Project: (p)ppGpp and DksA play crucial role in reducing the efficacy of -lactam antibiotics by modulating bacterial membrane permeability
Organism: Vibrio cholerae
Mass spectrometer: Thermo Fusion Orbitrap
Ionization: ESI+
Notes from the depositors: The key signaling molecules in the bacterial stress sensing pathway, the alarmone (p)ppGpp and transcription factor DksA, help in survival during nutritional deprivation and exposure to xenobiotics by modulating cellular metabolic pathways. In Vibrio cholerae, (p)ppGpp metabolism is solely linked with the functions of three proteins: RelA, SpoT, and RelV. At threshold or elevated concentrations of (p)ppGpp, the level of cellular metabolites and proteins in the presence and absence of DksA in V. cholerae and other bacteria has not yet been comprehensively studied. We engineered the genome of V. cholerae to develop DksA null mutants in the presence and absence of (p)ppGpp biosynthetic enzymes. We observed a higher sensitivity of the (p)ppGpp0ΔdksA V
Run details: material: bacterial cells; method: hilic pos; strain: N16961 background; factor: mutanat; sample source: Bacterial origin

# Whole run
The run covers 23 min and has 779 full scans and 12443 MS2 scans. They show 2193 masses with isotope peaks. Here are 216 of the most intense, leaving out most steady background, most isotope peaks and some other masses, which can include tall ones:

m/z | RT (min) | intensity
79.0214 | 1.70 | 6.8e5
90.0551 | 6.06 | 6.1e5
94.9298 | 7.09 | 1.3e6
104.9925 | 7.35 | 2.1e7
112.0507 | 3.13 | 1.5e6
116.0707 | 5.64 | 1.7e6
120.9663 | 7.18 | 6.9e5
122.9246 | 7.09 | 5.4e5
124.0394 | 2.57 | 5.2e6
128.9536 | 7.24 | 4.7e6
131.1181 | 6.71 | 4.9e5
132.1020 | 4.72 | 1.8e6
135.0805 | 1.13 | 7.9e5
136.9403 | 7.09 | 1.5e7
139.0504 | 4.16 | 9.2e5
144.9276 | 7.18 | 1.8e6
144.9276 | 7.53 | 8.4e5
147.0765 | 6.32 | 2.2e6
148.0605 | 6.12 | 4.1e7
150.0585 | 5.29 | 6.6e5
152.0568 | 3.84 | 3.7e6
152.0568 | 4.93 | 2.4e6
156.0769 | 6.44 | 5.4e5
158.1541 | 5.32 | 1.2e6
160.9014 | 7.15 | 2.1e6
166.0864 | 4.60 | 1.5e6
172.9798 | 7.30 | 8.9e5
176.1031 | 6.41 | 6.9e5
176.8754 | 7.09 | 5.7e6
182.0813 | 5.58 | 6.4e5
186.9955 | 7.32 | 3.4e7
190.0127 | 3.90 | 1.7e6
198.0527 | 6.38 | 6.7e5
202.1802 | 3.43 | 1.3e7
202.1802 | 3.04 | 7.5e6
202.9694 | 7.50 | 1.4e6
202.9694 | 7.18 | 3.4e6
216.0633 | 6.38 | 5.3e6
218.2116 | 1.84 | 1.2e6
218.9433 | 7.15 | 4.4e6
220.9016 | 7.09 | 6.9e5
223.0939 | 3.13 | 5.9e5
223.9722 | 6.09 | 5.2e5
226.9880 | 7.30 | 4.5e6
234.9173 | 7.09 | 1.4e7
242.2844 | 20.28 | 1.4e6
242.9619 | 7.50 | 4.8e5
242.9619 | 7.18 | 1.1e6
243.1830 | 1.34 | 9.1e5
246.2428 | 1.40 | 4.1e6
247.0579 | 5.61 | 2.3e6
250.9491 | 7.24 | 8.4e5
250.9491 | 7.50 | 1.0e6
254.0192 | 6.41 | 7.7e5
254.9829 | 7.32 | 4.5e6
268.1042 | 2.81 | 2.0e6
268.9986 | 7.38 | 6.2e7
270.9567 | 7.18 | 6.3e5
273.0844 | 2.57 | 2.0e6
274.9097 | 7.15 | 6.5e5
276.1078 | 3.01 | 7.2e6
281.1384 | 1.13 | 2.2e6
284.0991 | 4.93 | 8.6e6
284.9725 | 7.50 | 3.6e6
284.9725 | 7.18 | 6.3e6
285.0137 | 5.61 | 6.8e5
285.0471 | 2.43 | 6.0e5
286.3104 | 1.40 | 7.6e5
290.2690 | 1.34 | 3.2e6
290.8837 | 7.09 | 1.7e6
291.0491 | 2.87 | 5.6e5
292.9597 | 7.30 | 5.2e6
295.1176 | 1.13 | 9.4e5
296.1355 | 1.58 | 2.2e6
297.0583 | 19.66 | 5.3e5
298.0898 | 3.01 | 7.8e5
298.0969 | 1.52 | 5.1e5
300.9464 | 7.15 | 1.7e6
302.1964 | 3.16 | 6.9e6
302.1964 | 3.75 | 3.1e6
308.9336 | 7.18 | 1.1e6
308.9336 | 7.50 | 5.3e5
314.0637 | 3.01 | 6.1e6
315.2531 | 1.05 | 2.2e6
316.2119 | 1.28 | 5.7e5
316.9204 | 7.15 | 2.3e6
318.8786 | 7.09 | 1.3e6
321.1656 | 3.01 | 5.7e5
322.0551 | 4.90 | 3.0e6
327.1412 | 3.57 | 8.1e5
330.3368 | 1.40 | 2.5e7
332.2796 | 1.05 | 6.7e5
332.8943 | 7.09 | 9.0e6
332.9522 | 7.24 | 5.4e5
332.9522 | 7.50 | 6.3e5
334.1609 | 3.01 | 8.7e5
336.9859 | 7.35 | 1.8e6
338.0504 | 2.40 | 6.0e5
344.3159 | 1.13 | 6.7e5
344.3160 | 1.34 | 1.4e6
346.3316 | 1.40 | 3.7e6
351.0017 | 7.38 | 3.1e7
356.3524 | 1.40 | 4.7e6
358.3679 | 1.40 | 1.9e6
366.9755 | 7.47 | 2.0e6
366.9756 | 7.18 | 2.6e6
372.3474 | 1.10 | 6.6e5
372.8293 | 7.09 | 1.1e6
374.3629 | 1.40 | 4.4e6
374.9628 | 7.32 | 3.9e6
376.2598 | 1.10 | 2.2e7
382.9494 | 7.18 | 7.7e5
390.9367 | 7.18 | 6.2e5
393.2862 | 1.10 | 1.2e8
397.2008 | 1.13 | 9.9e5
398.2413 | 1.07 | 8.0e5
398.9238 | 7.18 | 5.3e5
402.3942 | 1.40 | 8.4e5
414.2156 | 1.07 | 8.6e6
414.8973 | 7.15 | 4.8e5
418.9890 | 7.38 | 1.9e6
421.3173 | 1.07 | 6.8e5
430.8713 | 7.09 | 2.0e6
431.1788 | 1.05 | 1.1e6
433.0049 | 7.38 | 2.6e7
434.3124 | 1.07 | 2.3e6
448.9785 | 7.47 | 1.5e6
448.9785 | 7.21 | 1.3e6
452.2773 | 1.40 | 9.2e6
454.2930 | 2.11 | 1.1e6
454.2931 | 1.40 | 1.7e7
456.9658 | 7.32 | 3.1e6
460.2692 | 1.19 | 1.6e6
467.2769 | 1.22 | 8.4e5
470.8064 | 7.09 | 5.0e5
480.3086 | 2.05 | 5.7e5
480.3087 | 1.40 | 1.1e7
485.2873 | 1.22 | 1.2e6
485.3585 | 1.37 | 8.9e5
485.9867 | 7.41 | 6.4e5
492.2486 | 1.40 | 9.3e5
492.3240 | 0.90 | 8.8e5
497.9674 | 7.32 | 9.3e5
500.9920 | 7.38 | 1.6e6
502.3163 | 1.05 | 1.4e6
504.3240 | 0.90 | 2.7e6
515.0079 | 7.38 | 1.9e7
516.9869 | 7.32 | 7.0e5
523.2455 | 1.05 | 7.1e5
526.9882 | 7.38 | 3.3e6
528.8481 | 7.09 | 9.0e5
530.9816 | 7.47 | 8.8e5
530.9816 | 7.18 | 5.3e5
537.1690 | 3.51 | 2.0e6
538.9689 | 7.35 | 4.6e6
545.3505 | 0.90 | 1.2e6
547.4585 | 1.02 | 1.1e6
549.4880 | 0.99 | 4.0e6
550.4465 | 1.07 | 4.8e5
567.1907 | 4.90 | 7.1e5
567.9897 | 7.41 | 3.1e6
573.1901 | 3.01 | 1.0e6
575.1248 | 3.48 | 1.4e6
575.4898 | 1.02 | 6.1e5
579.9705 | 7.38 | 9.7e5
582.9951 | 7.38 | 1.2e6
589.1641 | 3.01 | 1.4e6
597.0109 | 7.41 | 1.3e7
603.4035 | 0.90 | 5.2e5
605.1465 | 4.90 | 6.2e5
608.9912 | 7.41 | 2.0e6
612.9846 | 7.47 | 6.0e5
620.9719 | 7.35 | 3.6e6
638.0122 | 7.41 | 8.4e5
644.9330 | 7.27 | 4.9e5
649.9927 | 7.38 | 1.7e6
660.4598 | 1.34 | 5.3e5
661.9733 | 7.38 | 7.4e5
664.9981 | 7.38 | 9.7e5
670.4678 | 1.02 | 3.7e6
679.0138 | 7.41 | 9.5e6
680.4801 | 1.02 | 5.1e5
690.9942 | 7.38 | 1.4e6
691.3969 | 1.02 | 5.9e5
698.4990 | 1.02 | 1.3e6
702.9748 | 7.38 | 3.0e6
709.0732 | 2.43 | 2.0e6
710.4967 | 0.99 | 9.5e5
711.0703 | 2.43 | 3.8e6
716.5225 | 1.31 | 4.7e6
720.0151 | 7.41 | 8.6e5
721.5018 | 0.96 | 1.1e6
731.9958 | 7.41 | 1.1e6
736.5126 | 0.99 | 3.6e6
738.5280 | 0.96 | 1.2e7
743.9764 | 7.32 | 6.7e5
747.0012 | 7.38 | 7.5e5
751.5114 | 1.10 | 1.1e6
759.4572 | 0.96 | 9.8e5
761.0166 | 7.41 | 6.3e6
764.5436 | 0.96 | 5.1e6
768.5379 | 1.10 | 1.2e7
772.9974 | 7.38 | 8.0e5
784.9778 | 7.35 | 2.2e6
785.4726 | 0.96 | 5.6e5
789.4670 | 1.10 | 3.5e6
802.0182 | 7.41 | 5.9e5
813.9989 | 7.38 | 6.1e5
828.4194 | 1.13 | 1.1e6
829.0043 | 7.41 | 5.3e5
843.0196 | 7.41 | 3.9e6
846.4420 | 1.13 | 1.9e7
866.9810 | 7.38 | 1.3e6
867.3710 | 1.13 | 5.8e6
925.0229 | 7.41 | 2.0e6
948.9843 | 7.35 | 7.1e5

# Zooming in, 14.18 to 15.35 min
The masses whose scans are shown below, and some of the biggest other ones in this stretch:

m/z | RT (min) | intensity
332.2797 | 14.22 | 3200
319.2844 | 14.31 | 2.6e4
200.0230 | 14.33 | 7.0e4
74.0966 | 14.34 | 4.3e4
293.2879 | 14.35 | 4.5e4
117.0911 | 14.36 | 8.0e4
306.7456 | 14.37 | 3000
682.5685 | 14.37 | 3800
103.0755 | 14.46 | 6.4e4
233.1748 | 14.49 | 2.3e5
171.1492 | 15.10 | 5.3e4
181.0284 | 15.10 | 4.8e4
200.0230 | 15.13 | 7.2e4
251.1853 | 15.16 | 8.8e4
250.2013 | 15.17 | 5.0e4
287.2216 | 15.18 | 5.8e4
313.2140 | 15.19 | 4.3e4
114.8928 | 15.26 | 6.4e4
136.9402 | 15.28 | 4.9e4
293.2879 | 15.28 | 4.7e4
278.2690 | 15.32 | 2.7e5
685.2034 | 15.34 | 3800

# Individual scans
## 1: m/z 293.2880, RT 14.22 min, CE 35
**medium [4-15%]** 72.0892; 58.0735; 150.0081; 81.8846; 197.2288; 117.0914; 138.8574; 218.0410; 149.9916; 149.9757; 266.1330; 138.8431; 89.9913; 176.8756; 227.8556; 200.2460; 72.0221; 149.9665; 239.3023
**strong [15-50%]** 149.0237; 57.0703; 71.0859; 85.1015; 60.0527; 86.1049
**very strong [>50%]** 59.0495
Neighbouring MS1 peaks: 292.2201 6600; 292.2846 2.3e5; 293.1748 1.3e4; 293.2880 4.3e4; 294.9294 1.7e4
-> C16H38NO3+; most likely C16H34O3 as [M+NH4]+. No structure assigned. What was isolated is the M+1 isotope of that ion.

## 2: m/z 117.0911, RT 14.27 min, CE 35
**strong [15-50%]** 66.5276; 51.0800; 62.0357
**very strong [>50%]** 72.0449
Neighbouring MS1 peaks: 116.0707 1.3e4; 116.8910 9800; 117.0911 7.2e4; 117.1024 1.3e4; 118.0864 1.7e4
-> C6H13O2+; most likely C6H12O2 as [M+H]+. No structure assigned. Some main peaks are unassigned, so the spectrum may be mixed.

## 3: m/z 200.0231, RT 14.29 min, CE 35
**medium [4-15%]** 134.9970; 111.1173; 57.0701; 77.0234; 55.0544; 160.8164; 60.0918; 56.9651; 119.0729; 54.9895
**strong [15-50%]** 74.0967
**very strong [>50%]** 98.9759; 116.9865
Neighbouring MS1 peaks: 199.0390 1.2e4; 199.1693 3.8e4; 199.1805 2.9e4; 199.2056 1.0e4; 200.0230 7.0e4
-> Reads as inorganic or metal-containing ion.

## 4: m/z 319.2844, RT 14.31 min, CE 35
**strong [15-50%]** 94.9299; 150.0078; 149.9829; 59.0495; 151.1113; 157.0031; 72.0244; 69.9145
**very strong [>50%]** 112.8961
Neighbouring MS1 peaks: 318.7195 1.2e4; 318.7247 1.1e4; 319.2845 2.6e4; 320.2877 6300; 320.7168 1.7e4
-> Ion formula probably C18H39O4+. Another ion of the same compound would help confirm this. Some main peaks are unassigned, so the spectrum may be mixed. The spectrum may be mixed.

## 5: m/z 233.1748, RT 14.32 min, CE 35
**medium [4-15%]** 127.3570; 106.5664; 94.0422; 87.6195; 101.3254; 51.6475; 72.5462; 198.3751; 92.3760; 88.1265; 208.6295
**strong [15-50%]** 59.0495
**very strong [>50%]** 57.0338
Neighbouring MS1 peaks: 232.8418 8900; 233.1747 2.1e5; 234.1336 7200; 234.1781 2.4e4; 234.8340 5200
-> The ion is C12H25O4+.
Peak formulas, by exact mass: 57.0338 = C3H5O+; 59.0495 = C3H7O+

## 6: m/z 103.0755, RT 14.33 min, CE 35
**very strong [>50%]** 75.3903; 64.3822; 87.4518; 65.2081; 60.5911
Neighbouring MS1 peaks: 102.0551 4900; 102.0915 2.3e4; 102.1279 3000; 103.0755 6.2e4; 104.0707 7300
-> The ion is C5H11O2+. This scan alone may not settle the call. Some main peaks are unassigned, so the spectrum may be mixed.

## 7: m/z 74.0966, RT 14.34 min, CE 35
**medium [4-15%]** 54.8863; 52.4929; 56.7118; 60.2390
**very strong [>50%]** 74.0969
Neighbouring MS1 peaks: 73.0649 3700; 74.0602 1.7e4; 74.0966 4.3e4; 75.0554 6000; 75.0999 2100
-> Ion formula probably C4H12N+. This scan alone may not settle the call.

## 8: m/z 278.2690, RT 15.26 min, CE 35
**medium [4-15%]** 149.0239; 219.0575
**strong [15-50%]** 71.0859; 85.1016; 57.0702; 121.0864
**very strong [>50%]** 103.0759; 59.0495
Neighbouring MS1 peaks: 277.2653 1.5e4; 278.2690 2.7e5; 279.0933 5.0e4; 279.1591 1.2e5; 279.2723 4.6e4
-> Tentatively 1-[2-(2-methoxyethoxy)ethoxy]decane, CCCCCCCCCCOCCOCCOC or a related isomer (C15H32O3, [M+NH4]+). Likely class: Organooxygen compounds.
Peak formulas, by exact mass: 57.0702 = C4H9+; 59.0495 = C3H7O+; 71.0859 = C5H11+; 85.1016 = C6H13+; 103.0759 = C5H11O2+; 121.0864 = C5H13O3+

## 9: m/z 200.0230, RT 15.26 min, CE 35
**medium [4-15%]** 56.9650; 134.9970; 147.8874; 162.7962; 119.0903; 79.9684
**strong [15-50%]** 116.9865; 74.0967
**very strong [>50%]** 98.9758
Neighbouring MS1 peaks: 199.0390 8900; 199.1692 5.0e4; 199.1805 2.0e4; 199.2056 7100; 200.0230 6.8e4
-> Reads as inorganic or metal-containing ion.

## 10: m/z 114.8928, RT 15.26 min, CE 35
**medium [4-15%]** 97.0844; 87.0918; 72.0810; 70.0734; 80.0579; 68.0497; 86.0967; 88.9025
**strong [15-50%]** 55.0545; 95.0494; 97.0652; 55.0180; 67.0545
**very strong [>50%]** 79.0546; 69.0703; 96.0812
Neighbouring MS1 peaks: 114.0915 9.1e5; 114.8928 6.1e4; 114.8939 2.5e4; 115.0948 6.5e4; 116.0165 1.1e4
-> Formula: undetermined. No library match. The spectrum may be mixed.

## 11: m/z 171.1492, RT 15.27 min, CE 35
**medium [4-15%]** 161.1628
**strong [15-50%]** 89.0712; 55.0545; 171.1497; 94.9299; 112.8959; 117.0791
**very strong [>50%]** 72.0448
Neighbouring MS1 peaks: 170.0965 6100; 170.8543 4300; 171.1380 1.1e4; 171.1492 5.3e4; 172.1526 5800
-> [M+H]+ of C9H18N2O; best candidate, uncertain: 3-Cyclohexyl-1,1-dimethylurea, CN(C)C(=O)NC1CCCCC1.
Peak formulas, by exact mass: 55.0545 = C4H7+; 72.0448 = C3H6NO+; 89.0712 = C3H9N2O+; 171.1497 = C9H19N2O+ precursor
Chance of each structure for C9H18N2O [M+H]+: 3-Cyclohexyl-1,1-dimethylurea, CN(C)C(=O)NC1CCCCC1, p=0.59; N,N,4,4,6-pentamethyl-5,6-dihydro-1,3-oxazin-2-amine, CC1CC(C)(C)N=C(N(C)C)O1, p=0.05; something else, p=0.36

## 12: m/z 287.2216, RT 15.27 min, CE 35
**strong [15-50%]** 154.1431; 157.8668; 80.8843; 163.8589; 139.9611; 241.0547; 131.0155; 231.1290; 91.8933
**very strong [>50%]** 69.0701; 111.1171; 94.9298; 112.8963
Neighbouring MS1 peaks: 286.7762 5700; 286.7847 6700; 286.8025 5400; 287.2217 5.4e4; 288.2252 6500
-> The ion is C16H31O4+. This scan alone may not settle the call. Some main peaks are unassigned, so the spectrum may be mixed.

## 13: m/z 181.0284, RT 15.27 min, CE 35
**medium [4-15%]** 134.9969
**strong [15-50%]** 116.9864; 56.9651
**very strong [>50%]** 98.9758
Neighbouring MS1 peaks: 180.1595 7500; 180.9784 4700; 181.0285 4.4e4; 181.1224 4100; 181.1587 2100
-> Reads as inorganic or metal-containing ion.

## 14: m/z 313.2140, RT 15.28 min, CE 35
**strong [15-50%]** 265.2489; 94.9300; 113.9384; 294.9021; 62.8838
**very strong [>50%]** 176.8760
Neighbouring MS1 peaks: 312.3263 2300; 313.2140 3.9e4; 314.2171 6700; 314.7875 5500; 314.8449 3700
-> The ion is C16H34KO3+. Another ion of the same compound would help confirm this. Some main peaks are unassigned, so the spectrum may be mixed.

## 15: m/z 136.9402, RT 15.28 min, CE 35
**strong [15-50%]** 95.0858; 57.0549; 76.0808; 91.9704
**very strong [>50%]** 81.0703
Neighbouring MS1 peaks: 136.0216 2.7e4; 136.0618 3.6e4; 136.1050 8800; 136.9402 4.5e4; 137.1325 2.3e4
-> Formula: undetermined. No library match.

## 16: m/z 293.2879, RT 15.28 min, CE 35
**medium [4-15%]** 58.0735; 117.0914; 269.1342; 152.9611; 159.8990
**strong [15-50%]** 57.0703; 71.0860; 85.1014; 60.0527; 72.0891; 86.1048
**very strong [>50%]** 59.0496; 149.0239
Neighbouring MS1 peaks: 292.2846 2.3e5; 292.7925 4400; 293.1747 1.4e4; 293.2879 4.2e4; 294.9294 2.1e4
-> C16H38NO3+; most likely C16H34O3 as [M+NH4]+. No structure assigned. What was isolated is the M+1 isotope of that ion.

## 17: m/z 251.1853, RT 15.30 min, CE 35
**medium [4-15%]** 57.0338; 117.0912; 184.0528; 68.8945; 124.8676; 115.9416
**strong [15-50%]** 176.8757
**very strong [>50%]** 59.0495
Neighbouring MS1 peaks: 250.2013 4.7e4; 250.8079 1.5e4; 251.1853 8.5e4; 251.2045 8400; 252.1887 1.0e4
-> [M+H]+ of C12H26O5; best candidate, uncertain: Tetrapropylene glycol, CC(O)COC(C)COC(C)COC(C)CO. Likely class: Organooxygen compounds.
Peak formulas, by exact mass: 57.0338 = C3H5O+; 59.0495 = C3H7O+; 117.0912 = C6H13O2+
Chance of each structure for C12H26O5 [M+H]+: Tetrapropylene glycol, CC(O)COC(C)COC(C)COC(C)CO, p=0.53; CC(O)COC(C)COCC(C)OCC(C)O, p=0.06; 1-[2-[2-(2-hydroxypropoxy)propoxy]propoxy]propan-2-ol, CC(O)COCC(C)OCC(C)OCC(C)O, p=0.05; CC(O)COCC(C)OC(C)COCC(C)O, p=0.05; 3-[3-[3-(3-hydroxypropoxy)propoxy]propoxy]propan-1-ol, OCCCOCCCOCCCOCCCO, p=0.05; something else, p=0.26

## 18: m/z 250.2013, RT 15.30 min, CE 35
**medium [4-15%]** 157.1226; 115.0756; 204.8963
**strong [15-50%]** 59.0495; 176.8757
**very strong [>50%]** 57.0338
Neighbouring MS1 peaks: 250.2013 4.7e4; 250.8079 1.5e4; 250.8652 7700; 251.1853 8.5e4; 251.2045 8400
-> Ion formula probably C12H28NO4+.
Peak formulas, by exact mass: 57.0338 = C3H5O+; 59.0495 = C3H7O+; 115.0756 = C6H11O2+; 157.1226 = C9H17O2+
Chance of each structure for C12H24O4 [M+NH4]+: C=CCOCC(C)OCC(C)OCC(C)O, p=0.31; 2-[2-(2-prop-2-enoxypropoxy)propoxy]propan-1-ol, C=CCOC(C)COC(C)COC(C)CO, p=0.05; something else, p=0.64

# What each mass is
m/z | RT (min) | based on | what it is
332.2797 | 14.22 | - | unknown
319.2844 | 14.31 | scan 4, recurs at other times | tentatively C18H39O4+ (the spectrum may be mixed) (perhaps background, or a peak's tail)
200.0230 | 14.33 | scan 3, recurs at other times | probably an inorganic or metal-containing ion (perhaps background, or a peak's tail)
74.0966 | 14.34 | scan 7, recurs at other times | tentatively C4H12N+ (perhaps background, or a peak's tail)
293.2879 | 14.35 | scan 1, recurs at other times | perhaps an isotope peak of C16H38NO3+ (perhaps background, or a peak's tail)
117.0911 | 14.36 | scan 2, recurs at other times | probably C6H12O2 [M+H]+ (the spectrum may be mixed) (perhaps background, or a peak's tail)
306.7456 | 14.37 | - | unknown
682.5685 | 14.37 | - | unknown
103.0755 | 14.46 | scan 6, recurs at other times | probably C5H11O2+ (the spectrum may be mixed) (perhaps background, or a peak's tail)
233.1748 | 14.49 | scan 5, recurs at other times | C12H25O4+ (perhaps background, or a peak's tail)
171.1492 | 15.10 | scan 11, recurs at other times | tentatively 3-Cyclohexyl-1,1-dimethylurea, C9H18N2O [M+H]+ (perhaps background, or a peak's tail)
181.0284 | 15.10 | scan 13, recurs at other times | probably an inorganic or metal-containing ion (perhaps background, or a peak's tail)
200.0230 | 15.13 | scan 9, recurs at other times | probably an inorganic or metal-containing ion (perhaps background, or a peak's tail)
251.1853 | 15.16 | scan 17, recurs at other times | tentatively Tetrapropylene glycol, C12H26O5 [M+H]+, usually a lab contaminant (perhaps background, or a peak's tail)
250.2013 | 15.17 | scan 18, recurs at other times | tentatively C12H28NO4+ (perhaps background, or a peak's tail)
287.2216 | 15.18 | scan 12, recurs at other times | probably C16H31O4+ (the spectrum may be mixed) (perhaps background, or a peak's tail)
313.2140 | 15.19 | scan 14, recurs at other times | probably C16H34KO3+ (the spectrum may be mixed) (perhaps background, or a peak's tail)
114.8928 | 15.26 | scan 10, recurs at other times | unknown (perhaps background, or a peak's tail)
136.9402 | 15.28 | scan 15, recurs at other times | unknown (perhaps background, or a peak's tail)
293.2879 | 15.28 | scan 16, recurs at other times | perhaps an isotope peak of C16H38NO3+ (perhaps background, or a peak's tail)
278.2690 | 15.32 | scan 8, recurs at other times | tentatively 1-[2-(2-methoxyethoxy)ethoxy]decane or an isomer, C15H32O3 [M+NH4]+, usually a lab contaminant (perhaps background, or a peak's tail)
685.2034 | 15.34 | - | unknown